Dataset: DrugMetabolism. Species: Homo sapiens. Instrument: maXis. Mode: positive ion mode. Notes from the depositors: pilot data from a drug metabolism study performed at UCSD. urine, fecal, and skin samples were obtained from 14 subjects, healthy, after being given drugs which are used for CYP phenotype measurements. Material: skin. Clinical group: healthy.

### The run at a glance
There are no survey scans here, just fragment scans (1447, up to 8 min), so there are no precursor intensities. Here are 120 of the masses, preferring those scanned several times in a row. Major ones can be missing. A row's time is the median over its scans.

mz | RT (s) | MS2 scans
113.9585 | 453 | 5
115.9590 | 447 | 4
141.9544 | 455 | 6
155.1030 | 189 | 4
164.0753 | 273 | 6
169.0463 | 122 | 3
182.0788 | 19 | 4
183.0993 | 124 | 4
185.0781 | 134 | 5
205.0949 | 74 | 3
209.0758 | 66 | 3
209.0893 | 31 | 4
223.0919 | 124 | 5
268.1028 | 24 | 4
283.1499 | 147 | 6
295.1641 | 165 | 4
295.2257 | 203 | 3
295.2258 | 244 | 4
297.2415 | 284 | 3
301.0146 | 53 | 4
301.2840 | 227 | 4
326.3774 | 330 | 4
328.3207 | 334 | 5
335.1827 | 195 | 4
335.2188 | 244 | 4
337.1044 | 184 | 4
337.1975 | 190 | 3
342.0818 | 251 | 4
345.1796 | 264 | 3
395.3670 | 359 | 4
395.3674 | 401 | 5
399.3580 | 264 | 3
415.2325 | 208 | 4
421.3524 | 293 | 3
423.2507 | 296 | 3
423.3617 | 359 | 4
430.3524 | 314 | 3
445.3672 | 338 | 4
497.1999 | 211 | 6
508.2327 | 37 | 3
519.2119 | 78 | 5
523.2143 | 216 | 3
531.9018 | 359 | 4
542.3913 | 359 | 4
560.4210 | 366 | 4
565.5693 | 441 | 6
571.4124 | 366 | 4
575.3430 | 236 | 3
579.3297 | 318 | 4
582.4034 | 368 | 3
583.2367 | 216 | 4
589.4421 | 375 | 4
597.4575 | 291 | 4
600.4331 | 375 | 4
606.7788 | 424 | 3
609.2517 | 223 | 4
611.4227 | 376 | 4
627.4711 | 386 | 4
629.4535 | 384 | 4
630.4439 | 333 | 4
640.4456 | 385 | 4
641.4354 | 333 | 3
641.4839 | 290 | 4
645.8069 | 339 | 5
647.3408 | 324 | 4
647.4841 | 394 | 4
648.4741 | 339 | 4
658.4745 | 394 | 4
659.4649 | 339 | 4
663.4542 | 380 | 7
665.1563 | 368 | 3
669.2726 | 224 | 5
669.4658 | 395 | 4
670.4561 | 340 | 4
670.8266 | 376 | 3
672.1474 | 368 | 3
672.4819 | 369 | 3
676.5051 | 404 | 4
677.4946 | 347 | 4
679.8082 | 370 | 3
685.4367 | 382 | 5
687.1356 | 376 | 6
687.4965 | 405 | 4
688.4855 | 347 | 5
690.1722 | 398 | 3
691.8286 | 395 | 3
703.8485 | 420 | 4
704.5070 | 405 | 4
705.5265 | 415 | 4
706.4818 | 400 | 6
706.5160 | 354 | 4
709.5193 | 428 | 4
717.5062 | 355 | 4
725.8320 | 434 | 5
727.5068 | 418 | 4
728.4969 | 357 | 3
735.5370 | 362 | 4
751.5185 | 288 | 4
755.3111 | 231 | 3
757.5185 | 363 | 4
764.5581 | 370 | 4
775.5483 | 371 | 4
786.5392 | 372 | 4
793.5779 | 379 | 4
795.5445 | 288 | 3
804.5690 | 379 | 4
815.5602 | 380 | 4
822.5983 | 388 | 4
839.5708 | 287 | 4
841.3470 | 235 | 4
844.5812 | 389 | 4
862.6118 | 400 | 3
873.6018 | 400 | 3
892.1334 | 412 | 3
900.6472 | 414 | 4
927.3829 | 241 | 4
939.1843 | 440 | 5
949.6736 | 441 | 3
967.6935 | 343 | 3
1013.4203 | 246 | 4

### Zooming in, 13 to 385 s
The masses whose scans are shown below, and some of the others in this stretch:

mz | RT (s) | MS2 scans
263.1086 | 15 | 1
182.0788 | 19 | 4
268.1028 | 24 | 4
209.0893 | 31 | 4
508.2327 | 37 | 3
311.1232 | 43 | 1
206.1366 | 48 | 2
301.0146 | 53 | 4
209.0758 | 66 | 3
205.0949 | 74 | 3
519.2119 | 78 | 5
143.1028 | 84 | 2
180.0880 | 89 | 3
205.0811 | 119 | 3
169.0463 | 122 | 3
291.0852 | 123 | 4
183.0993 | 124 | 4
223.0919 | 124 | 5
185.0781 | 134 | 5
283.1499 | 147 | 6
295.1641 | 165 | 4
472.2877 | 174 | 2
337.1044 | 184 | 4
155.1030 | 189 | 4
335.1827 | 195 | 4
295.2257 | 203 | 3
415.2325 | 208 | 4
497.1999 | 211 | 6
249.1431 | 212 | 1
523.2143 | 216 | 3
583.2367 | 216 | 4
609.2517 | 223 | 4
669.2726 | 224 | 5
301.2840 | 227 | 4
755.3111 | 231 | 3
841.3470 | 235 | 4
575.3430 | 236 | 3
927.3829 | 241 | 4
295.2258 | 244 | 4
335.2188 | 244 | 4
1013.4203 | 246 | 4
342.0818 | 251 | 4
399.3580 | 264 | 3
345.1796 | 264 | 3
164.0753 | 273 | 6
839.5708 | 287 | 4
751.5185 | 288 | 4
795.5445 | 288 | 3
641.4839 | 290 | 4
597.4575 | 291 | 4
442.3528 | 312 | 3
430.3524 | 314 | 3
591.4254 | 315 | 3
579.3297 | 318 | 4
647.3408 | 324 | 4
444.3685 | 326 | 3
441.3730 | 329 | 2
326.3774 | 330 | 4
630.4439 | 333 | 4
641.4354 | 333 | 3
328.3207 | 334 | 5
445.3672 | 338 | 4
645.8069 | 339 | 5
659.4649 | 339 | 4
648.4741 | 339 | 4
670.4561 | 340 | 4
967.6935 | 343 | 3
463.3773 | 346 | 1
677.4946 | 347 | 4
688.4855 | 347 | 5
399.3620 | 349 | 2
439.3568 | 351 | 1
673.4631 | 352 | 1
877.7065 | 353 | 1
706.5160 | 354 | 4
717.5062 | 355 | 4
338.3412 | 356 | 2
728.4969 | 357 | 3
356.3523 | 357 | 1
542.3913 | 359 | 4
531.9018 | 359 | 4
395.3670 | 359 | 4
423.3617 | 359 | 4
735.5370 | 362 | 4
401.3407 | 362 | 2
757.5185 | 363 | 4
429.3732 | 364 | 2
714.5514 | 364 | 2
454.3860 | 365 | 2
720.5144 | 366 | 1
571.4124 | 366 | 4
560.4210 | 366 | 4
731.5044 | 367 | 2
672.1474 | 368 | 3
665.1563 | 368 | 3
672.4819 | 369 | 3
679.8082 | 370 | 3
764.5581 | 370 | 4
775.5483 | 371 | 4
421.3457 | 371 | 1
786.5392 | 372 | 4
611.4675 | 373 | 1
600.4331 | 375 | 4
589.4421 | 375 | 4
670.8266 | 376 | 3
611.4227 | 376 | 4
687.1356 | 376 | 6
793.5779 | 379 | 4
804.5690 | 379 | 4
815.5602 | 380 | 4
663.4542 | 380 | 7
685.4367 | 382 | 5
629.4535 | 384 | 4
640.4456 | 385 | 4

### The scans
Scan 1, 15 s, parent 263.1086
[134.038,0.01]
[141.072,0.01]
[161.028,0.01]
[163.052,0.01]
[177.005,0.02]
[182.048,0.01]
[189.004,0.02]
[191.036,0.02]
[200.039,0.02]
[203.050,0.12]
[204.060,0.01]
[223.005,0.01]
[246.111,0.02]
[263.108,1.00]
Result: Best ion formula, uncertain: C10H16N4NaO3+. This ion alone may not settle the call.

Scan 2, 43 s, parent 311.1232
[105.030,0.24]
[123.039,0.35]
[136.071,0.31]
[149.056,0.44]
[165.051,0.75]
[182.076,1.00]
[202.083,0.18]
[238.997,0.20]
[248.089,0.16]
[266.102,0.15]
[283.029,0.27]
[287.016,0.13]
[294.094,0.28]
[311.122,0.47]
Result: [M+H]+ of C14H18N2O6; best candidate, uncertain: Glutamyltyrosine, NC(CCC(=O)NC(Cc1ccc(O)cc1)C(=O)O)C(=O)O. Class: Carboxylic acids and derivatives.
Peaks: 311.122 C14H19N2O6+ precursor; 294.094 C14H16NO6+; 266.102 C13H16NO5+; 248.089 C13H14NO4+; 165.051 C4H9N2O5+; 149.056 C4H9N2O4+; 123.039 C2H7N2O4+; 105.030 C2H5N2O3+
Chance of each structure for C14H18N2O6 [M+H]+: Glutamyltyrosine, NC(CCC(=O)NC(Cc1ccc(O)cc1)C(=O)O)C(=O)O, p=50%; NC(=O)CCC(NC(Cc1ccc(O)cc1)C(=O)O)C(=O)O, p=17%; none of these, p=33%

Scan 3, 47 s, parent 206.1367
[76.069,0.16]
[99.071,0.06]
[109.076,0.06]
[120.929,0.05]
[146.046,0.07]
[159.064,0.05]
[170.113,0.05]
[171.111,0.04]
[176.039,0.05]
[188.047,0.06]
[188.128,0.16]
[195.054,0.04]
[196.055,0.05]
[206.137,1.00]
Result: The ion is C9H20NO4+. This scan alone may not settle the call.

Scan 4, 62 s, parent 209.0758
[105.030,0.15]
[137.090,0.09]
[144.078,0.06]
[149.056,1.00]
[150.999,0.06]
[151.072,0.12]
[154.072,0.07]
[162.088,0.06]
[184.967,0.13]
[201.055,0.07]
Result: Best ion formula, uncertain: C9H14NaO4+. This scan alone may not settle the call.
Peaks: 151.072 C7H12NaO2+; 150.999 C5H4NaO4+; 149.056 C7H10NaO2+; 105.030 C5H6NaO+

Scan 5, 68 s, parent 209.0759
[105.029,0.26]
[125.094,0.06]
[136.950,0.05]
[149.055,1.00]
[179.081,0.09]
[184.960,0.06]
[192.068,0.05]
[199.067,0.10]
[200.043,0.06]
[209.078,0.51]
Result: Best ion formula, uncertain: C9H14NaO4+. This scan alone may not settle the call.
Peaks: 209.078 C9H14NaO4+ precursor; 149.055 C7H10NaO2+

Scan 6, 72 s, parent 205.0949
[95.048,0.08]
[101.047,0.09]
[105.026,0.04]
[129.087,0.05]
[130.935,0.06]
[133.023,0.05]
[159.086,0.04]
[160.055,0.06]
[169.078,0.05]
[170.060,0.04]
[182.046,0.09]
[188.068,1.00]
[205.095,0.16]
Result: Tentatively Tryptophan, NC(Cc1c[nH]c2ccccc12)C(=O)O or a related isomer (C11H12N2O2, [M+H]+). This scan alone may not settle the call.
Peaks: 205.095 C11H13N2O2+ precursor; 188.068 C11H10NO2+; 170.060 C11H8NO+; 95.048 C6H7O+
Chance of each structure for C11H12N2O2 [M+H]+: Tryptophan, NC(Cc1c[nH]c2ccccc12)C(=O)O, p=32%; 2-(1H-indol-3-ylmethylamino)acetic acid, O=C(O)CNCc1c[nH]c2ccccc12, p=11%; none of these, p=57%

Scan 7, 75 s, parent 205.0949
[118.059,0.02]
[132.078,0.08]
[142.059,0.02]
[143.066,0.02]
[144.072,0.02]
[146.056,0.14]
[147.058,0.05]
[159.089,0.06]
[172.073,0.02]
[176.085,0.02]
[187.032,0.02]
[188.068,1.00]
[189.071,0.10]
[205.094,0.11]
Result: [M+H]+ of C11H12N2O2, probably Tryptophan, NC(Cc1c[nH]c2ccccc12)C(=O)O. This scan alone may not settle the call.
Peaks: 205.094 C11H13N2O2+ precursor; 188.068 C11H10NO2+
Chance of each structure for C11H12N2O2 [M+H]+: Tryptophan, NC(Cc1c[nH]c2ccccc12)C(=O)O, p=81%; none of these, p=19%

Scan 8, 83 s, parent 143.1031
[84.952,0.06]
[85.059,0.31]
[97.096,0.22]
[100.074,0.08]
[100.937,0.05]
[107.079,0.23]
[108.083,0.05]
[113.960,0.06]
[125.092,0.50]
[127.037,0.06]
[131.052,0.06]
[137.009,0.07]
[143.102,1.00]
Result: Precursor loses H2O to 125.092, CH2O2 to 97.096. No confident formula. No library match.

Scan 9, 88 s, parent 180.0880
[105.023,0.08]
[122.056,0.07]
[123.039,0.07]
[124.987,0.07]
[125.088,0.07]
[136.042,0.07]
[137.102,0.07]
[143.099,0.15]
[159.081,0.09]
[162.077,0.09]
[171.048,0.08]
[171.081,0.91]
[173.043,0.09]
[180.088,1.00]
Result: Best ion formula, uncertain: C6H14NO5+. Possibly formed in the source.

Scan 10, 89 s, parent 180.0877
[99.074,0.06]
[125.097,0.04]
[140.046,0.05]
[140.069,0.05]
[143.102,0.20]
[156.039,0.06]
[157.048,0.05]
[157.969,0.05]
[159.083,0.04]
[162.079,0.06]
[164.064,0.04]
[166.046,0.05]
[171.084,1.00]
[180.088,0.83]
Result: Best ion formula, uncertain: C6H14NO5+. Possibly formed in the source. Much of the strong signal is not assigned to this ion.

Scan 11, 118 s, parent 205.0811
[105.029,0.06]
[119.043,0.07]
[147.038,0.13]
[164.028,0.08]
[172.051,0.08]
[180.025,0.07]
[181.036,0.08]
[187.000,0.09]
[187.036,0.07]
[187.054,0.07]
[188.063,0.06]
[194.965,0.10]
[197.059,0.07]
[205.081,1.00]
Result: Best ion formula, uncertain: C10H14NaO3+. This scan alone may not settle the call.

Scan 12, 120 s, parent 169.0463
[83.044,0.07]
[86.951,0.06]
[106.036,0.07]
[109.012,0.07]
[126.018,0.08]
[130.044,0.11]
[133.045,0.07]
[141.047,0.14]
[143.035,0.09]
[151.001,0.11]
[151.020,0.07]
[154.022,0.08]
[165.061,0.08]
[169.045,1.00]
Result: Best ion formula, uncertain: C6H10NaO4+. This scan alone may not settle the call.

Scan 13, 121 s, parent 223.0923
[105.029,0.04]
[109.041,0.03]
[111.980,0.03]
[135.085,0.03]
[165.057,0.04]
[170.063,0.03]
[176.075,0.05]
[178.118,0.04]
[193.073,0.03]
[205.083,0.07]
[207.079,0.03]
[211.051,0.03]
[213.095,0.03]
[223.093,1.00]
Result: Best ion formula, uncertain: C10H16NaO4+. This scan alone may not settle the call.

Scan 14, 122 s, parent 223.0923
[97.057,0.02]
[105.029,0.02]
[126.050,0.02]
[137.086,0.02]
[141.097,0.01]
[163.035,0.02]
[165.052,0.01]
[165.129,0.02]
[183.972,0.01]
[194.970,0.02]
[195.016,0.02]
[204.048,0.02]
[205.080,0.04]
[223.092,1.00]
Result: Best ion formula, uncertain: C10H16NaO4+. This scan alone may not settle the call.

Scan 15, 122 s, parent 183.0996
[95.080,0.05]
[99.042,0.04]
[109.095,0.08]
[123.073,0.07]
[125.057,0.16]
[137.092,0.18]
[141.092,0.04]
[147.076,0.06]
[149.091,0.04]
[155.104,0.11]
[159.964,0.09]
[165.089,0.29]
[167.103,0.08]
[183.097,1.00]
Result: Precursor loses H2O to 165.089, CO to 155.104. Small ions: 141.092 C8H13O2+. No confident formula. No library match.

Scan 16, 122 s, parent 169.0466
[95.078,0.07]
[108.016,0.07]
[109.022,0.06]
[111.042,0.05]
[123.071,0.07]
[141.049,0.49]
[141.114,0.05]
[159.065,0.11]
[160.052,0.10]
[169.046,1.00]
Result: Best ion formula, uncertain: C6H10NaO4+. This scan alone may not settle the call.

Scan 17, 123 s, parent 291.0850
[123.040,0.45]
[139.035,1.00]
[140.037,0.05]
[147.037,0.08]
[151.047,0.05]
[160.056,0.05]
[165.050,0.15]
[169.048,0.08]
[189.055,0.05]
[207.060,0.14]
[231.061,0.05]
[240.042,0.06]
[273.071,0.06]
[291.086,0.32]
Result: The ion is C15H15O6+. This scan alone may not settle the call. Much of the strong signal is not assigned to this ion.

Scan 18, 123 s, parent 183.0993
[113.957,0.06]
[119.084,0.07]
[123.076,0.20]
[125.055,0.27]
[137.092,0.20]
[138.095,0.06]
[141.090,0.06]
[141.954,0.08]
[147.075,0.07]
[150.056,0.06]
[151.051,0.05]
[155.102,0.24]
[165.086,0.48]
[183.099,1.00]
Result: Best ion formula, uncertain: C10H15O3+.

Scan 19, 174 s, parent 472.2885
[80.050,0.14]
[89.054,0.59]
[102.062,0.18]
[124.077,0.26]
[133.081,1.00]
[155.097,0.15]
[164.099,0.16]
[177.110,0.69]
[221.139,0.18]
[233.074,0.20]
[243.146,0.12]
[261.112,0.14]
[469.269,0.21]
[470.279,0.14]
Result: Small ions: 124.077 C7H10NO+, 80.050 C5H6N+. No confident formula. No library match.

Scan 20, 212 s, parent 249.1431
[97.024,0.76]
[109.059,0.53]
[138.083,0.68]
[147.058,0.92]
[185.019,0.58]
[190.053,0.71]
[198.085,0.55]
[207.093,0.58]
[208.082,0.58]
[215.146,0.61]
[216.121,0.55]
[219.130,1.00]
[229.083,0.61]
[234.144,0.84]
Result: Best ion formula, uncertain: C13H22NaO3+. This ion alone may not settle the call.

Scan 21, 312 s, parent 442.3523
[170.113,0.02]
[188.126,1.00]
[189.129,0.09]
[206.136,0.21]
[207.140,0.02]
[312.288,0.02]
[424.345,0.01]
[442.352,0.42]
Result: C25H48NO5+; most likely C25H47NO5 as [M+H]+. No structure assigned. Class: Fatty Acyls.
Peaks: 442.352 C25H48NO5+ precursor; 206.136 C9H20NO4+; 188.126 C9H18NO3+

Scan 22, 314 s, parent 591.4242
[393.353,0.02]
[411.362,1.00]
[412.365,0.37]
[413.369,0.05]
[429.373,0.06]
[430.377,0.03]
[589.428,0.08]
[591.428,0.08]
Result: C35H59O7+; most likely C35H58O7 as [M+H]+. No structure assigned.
Peaks: 591.428 C35H59O7+ precursor; 429.373 C29H49O2+; 411.362 C29H47O+
Chance of each structure for C35H58O7 [M+H]+: CCC(CCC(C)C1CCC2C3C(=O)C=C4CC(OC5OC(CO)C(O)C(O)C5O)CCC4(C)C3CCC12C)C(C)C, p=47%; none of these, p=53%

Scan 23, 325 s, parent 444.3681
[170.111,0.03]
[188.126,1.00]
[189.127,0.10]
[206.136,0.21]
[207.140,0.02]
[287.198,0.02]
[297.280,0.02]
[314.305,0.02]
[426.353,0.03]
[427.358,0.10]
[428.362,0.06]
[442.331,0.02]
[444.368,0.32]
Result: C25H50NO5+; most likely C25H49NO5 as [M+H]+. No structure assigned. Class: Fatty Acyls.
Peaks: 444.368 C25H50NO5+ precursor; 206.136 C9H20NO4+; 188.126 C9H18NO3+
Chance of each structure for C25H49NO5 [M+H]+: CCCCCCCCCCCCCCCC(=O)OCCCNC(=O)C(O)C(C)(C)CO (in silico), p=21%; CCCCCCCCCCCCCCCC(=O)OCC(C)(C)C(O)C(=O)NCCCO, p=6%; none of these, p=73%

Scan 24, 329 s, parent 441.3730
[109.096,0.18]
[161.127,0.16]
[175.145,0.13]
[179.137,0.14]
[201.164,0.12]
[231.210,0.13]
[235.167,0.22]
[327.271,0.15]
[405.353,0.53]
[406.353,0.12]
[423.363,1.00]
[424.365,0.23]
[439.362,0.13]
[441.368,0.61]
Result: C30H49O2+; most likely C30H48O2 as [M+H]+. No structure assigned.
Peaks: 423.363 C30H47O+; 405.353 C30H45+; 235.167 C15H23O2+; 231.210 C17H27+; 201.164 C15H21+; 175.145 C13H19+

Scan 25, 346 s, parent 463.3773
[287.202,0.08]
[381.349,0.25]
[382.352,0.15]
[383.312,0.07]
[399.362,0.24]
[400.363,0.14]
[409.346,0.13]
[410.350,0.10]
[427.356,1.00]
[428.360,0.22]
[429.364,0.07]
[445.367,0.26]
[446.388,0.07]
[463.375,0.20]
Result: C29H51O4+; most likely C29H50O4 as [M+H]+. No structure assigned.
Peaks: 463.375 C29H51O4+ precursor; 445.367 C29H49O3+; 427.356 C29H47O2+; 409.346 C29H45O+; 399.362 C28H47O+; 383.312 C23H43O4+; 381.349 C28H45+

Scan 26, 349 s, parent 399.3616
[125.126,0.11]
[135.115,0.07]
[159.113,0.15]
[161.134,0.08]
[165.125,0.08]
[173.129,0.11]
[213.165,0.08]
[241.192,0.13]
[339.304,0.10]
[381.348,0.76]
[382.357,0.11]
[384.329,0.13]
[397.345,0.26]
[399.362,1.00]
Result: The ion is C28H47O+. Class: Steroids and steroid derivatives.
Peaks: 399.362 C28H47O+ precursor; 381.348 C28H45+; 339.304 C25H39+; 241.192 C18H25+; 213.165 C16H21+; 135.115 C10H15+
Chance of each structure for C28H46O [M+H]+: fecosterol, C=C(CCC(C)C1CCC2C3=C(CCC21C)C1(C)CCC(O)CC1CC3)C(C)C, p=20%; 6-methylprevitamin D, CC(=CC1=CCCC2(C)C1CCC2C(C)CCCC(C)C)C1=C(C)CCC(O)C1, p=12%; 19-methyl-9,10-seco-5,7,10(19)-cholestatrien-3-ol, CC=C1CCC(O)CC1=CC=C1CCCC2(C)C1CCC2C(C)CCCC(C)C, p=10%; C=C(C)C(C)CCC(C)C1CCC2C3=C(CCC21C)C1(C)CCC(O)CC1CC3, p=7%; CC(=CC1=CCCC2(C)C1CCC2C(C)CCCC(C)C)C1=C(C)C(O)CCC1, p=4%; none of these, p=47%

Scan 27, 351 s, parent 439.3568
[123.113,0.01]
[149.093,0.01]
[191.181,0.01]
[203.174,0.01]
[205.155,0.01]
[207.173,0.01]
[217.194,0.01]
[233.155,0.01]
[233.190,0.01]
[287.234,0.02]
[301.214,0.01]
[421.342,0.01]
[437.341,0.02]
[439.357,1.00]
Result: The ion is C30H47O2+.
Peaks: 439.357 C30H47O2+ precursor; 421.342 C30H45O+; 301.214 C20H29O2+; 287.234 C20H31O+; 233.190 C16H25O+; 217.194 C16H25+; 207.173 C14H23O+
Chance of each structure: Olean-12-ene-3,11-dione, CC1(C)CCC2(C)CCC3(C)C(=CC(=O)C4C5(C)CCC(=O)C(C)(C)C5CCC43C)C2C1 as [M+H]+, p=26%; Microfokienoxane b, CC1CCC23CCC4(C)C5(C)CCC6C(C)(CO)C(O)CCC6(C)C5C=CC4(OC2)C3C1C as [M+H-H2O]+, p=3%; none of these, p=71%

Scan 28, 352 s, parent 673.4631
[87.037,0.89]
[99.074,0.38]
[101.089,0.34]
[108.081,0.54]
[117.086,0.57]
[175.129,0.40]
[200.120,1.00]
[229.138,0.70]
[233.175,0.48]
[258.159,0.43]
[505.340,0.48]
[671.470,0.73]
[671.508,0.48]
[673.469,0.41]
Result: Small ions: 108.081 C7H10N+. No confident formula. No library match.

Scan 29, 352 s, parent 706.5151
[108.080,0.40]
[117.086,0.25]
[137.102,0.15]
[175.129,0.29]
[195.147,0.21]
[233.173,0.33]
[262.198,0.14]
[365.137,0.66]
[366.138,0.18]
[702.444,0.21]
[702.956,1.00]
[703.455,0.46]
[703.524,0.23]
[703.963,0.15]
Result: Best ion formula, uncertain: C41H73NO6P+. This ion alone may not settle the call. Much of the strong signal is not assigned to this ion.

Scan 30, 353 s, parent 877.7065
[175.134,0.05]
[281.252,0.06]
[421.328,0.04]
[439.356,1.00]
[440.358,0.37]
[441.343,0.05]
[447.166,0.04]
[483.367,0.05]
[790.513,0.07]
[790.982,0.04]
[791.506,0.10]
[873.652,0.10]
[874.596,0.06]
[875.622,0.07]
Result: Best ion formula, uncertain: C60H93O4+. This ion alone may not settle the call.
Peaks: 439.356 C30H47O2+

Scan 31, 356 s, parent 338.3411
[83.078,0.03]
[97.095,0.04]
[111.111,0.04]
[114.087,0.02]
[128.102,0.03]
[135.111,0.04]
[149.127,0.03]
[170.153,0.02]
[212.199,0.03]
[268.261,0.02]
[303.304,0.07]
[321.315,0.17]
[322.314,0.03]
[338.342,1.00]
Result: A weak lead: FA 22:1 amide, C22H43NO, [M+H]+.
Peaks: 338.342 C22H44NO+ precursor; 321.315 C22H41O+; 303.304 C22H39+; 268.261 C17H34NO+; 212.199 C13H26NO+; 170.153 C10H20NO+

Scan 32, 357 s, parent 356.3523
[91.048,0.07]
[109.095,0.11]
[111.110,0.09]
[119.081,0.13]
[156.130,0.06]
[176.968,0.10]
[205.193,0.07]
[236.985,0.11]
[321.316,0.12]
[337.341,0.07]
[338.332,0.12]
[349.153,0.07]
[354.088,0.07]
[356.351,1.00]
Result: Best ion formula, uncertain: C22H46NO2+.

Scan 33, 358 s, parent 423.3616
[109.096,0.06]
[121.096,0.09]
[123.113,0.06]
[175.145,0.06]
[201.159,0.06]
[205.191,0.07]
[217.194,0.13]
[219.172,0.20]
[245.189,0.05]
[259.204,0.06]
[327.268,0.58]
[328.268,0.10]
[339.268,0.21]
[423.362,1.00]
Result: C30H47O+; most likely C30H46O as [M+H]+. No structure assigned.
Peaks: 423.362 C30H47O+ precursor; 339.268 C24H35O+; 327.268 C23H35O+; 259.204 C18H27O+; 245.189 C17H25O+; 219.172 C15H23O+; 217.194 C16H25+

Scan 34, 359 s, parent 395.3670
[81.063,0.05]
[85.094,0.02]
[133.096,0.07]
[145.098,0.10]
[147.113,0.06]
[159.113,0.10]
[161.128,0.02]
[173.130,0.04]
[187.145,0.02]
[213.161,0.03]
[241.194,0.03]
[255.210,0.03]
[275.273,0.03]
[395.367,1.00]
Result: Best ion formula, uncertain: C29H47+. This scan alone may not settle the call.

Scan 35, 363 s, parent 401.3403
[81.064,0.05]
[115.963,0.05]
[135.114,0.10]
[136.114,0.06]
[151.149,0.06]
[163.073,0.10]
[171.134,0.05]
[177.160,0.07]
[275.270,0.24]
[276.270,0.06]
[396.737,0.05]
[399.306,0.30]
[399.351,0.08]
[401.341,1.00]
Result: Best ion formula, uncertain: C27H45O2+.

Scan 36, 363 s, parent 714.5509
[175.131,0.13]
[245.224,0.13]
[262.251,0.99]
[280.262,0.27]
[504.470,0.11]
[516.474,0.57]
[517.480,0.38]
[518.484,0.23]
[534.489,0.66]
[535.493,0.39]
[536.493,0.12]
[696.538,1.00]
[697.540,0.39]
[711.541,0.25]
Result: A weak lead: HexCer 34:2;O3, C40H75NO9, [M+H]+.
Peaks: 696.538 C40H74NO8+; 534.489 C34H64NO3+; 517.480 C31H65O5+; 516.474 C34H62NO2+; 280.262 C18H34NO+; 262.251 C18H32N+; 245.224 C18H29+; 175.131 C9H19O3+

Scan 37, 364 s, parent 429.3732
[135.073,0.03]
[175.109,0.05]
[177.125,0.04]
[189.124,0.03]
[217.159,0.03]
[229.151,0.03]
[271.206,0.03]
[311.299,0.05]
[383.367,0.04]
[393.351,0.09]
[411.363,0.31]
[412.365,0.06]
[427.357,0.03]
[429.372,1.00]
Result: The ion is C29H49O2+.
Peaks: 429.372 C29H49O2+ precursor; 411.363 C29H47O+; 393.351 C29H45+; 383.367 C28H47+; 271.206 C19H27O+; 217.159 C15H21O+

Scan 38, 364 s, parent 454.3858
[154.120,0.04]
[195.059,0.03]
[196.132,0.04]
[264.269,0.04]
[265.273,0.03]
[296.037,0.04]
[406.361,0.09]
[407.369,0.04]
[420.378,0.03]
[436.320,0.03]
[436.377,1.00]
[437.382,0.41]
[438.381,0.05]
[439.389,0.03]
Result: Precursor loses H2O to 436.377. Ranked ion formulas (unconfirmed): C27H52NO4+ 0.87. The first would be C27H51NO4 as [M+H]+. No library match.

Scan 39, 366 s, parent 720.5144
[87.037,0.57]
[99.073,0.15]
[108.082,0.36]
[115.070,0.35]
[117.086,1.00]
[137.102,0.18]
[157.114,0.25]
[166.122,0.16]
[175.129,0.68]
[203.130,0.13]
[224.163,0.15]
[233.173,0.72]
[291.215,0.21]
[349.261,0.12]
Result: Small ions: 108.082 C7H10N+. No confident formula. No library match.

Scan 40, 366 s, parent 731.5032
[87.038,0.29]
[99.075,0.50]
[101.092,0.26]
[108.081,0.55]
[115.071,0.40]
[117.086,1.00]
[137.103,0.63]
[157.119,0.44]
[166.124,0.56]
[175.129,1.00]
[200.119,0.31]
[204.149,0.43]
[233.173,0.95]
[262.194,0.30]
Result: Best ion formula, uncertain: C41H73NaO7P+. This ion alone may not settle the call. Much of the strong signal is not assigned to this ion.

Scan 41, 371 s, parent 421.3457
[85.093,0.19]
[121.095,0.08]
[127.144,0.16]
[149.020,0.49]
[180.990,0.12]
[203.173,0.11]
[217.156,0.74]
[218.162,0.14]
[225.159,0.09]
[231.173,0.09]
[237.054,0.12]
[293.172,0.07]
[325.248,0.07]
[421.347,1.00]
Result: Best ion formula, uncertain: C30H45O+. This scan alone may not settle the call.

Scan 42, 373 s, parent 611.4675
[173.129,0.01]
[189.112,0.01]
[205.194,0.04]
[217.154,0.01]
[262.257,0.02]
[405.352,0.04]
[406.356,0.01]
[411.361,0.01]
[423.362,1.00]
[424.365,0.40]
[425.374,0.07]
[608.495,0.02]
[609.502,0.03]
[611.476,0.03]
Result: C39H63O5+; most likely C39H62O5 as [M+H]+. No structure assigned. Class: Prenol lipids.
Peaks: 425.374 C30H49O+; 423.362 C30H47O+

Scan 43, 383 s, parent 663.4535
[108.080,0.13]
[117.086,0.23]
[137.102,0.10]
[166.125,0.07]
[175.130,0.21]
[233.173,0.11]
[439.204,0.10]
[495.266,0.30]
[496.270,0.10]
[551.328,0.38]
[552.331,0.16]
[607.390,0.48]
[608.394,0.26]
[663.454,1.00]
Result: C42H63O4P, [M+H]+: Tris(2,4-di-tert-butylphenyl)phosphate or an isomer (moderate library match). CC(C)(C)c1ccc(OP(=O)(Oc2ccc(C(C)(C)C)cc2C(C)(C)C)Oc2ccc(C(C)(C)C)cc2C(C)(C)C)c(C(C)(C)C)c1. Compound class: Organic acids and derivatives / Organic phosphoric acids and derivatives.
Peaks: 663.454 C42H64O4P+ precursor; 607.390 C38H56O4P+; 551.328 C34H48O4P+; 495.266 C30H40O4P+; 439.204 C26H32O4P+

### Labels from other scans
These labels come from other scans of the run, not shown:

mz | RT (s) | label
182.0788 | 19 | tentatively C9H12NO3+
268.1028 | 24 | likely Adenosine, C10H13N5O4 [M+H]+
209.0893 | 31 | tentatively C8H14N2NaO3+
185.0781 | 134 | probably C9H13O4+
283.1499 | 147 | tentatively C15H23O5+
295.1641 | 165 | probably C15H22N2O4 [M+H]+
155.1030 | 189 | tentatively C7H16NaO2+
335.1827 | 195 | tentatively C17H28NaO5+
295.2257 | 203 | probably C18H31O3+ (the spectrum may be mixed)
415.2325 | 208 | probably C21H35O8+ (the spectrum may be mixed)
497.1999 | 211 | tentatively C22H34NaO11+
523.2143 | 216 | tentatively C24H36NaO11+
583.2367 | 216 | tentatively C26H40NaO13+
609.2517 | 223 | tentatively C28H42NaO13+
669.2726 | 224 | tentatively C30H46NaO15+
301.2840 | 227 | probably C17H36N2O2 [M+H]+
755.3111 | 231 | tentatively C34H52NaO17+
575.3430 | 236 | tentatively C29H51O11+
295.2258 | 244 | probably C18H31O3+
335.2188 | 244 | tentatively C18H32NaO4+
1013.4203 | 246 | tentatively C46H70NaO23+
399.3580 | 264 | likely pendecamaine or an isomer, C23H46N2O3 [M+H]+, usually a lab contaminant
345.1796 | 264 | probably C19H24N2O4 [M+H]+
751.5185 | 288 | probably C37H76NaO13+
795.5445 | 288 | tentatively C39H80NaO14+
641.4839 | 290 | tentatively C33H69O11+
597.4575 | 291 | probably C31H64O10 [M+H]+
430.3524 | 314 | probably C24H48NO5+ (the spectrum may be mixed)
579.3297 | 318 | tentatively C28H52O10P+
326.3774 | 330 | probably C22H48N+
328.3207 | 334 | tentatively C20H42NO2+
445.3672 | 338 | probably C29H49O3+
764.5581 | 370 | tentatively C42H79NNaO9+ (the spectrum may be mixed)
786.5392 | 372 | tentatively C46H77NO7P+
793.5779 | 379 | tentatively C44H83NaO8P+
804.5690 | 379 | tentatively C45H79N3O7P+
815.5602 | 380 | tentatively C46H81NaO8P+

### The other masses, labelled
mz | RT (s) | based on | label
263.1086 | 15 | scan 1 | tentatively C10H16N4NaO3+
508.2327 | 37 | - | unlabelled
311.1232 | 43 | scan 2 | tentatively Glutamyltyrosine, C14H18N2O6 [M+H]+
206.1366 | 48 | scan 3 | probably C9H20NO4+
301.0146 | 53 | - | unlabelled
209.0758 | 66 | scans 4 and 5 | tentatively C9H14NaO4+
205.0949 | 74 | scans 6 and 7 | likely Tryptophan, C11H12N2O2 [M+H]+
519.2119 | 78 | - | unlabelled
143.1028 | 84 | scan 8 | unlabelled
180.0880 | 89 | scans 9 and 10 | tentatively C6H14NO5+
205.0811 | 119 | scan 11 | tentatively C10H14NaO3+
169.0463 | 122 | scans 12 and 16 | tentatively C6H10NaO4+
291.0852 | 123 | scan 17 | probably C15H15O6+ (the spectrum may be mixed)
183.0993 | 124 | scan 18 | tentatively C10H15O3+
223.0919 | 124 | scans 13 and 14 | tentatively C10H16NaO4+
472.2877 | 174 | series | probably an ethoxylated polymer, in a series 44.026 Da apart in neutral mass
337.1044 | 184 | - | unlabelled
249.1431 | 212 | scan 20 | tentatively C13H22NaO3+
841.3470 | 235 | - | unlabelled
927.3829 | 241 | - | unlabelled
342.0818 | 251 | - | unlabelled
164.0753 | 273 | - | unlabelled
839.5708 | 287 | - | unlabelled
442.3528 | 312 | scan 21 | probably C25H47NO5 [M+H]+
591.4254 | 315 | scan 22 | probably C35H58O7 [M+H]+
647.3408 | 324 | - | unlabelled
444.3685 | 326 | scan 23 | probably C25H49NO5 [M+H]+
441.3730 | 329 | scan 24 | probably C30H48O2 [M+H]+
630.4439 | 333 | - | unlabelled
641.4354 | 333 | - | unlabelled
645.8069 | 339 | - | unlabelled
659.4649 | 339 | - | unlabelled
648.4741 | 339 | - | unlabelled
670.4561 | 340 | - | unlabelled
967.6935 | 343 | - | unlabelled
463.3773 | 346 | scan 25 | probably C29H50O4 [M+H]+
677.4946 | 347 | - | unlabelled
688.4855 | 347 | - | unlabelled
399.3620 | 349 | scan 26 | C28H47O+
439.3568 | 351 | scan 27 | C30H47O2+
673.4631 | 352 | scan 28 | unlabelled
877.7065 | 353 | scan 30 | tentatively C60H93O4+
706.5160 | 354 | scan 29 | tentatively C41H73NO6P+ (the spectrum may be mixed)
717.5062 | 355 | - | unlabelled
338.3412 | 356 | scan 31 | tentatively FA 22:1 amide, C22H43NO [M+H]+, usually a lab contaminant
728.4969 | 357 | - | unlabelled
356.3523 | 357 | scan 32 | tentatively C22H46NO2+
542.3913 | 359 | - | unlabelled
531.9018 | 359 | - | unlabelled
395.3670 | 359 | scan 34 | tentatively C29H47+
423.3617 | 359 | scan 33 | probably C30H46O [M+H]+
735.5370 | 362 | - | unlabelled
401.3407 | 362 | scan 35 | tentatively C27H45O2+
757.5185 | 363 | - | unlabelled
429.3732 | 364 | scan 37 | C29H49O2+
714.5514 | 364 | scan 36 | tentatively HexCer 34:2;O3, C40H75NO9 [M+H]+
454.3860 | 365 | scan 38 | unlabelled
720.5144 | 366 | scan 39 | unlabelled
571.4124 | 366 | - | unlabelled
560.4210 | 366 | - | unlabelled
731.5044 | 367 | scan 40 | tentatively C41H73NaO7P+ (the spectrum may be mixed)
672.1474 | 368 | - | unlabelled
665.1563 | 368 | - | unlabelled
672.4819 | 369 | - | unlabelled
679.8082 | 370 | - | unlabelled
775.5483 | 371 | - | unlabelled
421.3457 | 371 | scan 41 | tentatively C30H45O+
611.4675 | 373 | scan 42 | probably C39H62O5 [M+H]+
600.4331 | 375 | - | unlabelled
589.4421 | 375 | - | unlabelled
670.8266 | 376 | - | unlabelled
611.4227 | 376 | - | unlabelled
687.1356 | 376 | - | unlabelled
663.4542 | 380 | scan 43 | tentatively Tris(2,4-di-tert-butylphenyl)phosphate or an isomer, C42H63O4P [M+H]+, usually a lab contaminant
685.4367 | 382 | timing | probably [M+Na]+ of the molecule that gives 663.4542 (tentatively Tris(2,4-di-tert-butylphenyl)phosphate or an isomer), usually a lab contaminant
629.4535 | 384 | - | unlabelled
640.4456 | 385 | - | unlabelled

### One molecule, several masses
- At 380 s, 2 masses probably come from one molecule, tentatively Tris(2,4-di-tert-butylphenyl)phosphate or an isomer (C42H63O4P), usually a lab contaminant: 663.4542 [M+H]+ and 685.4367 [M+Na]+.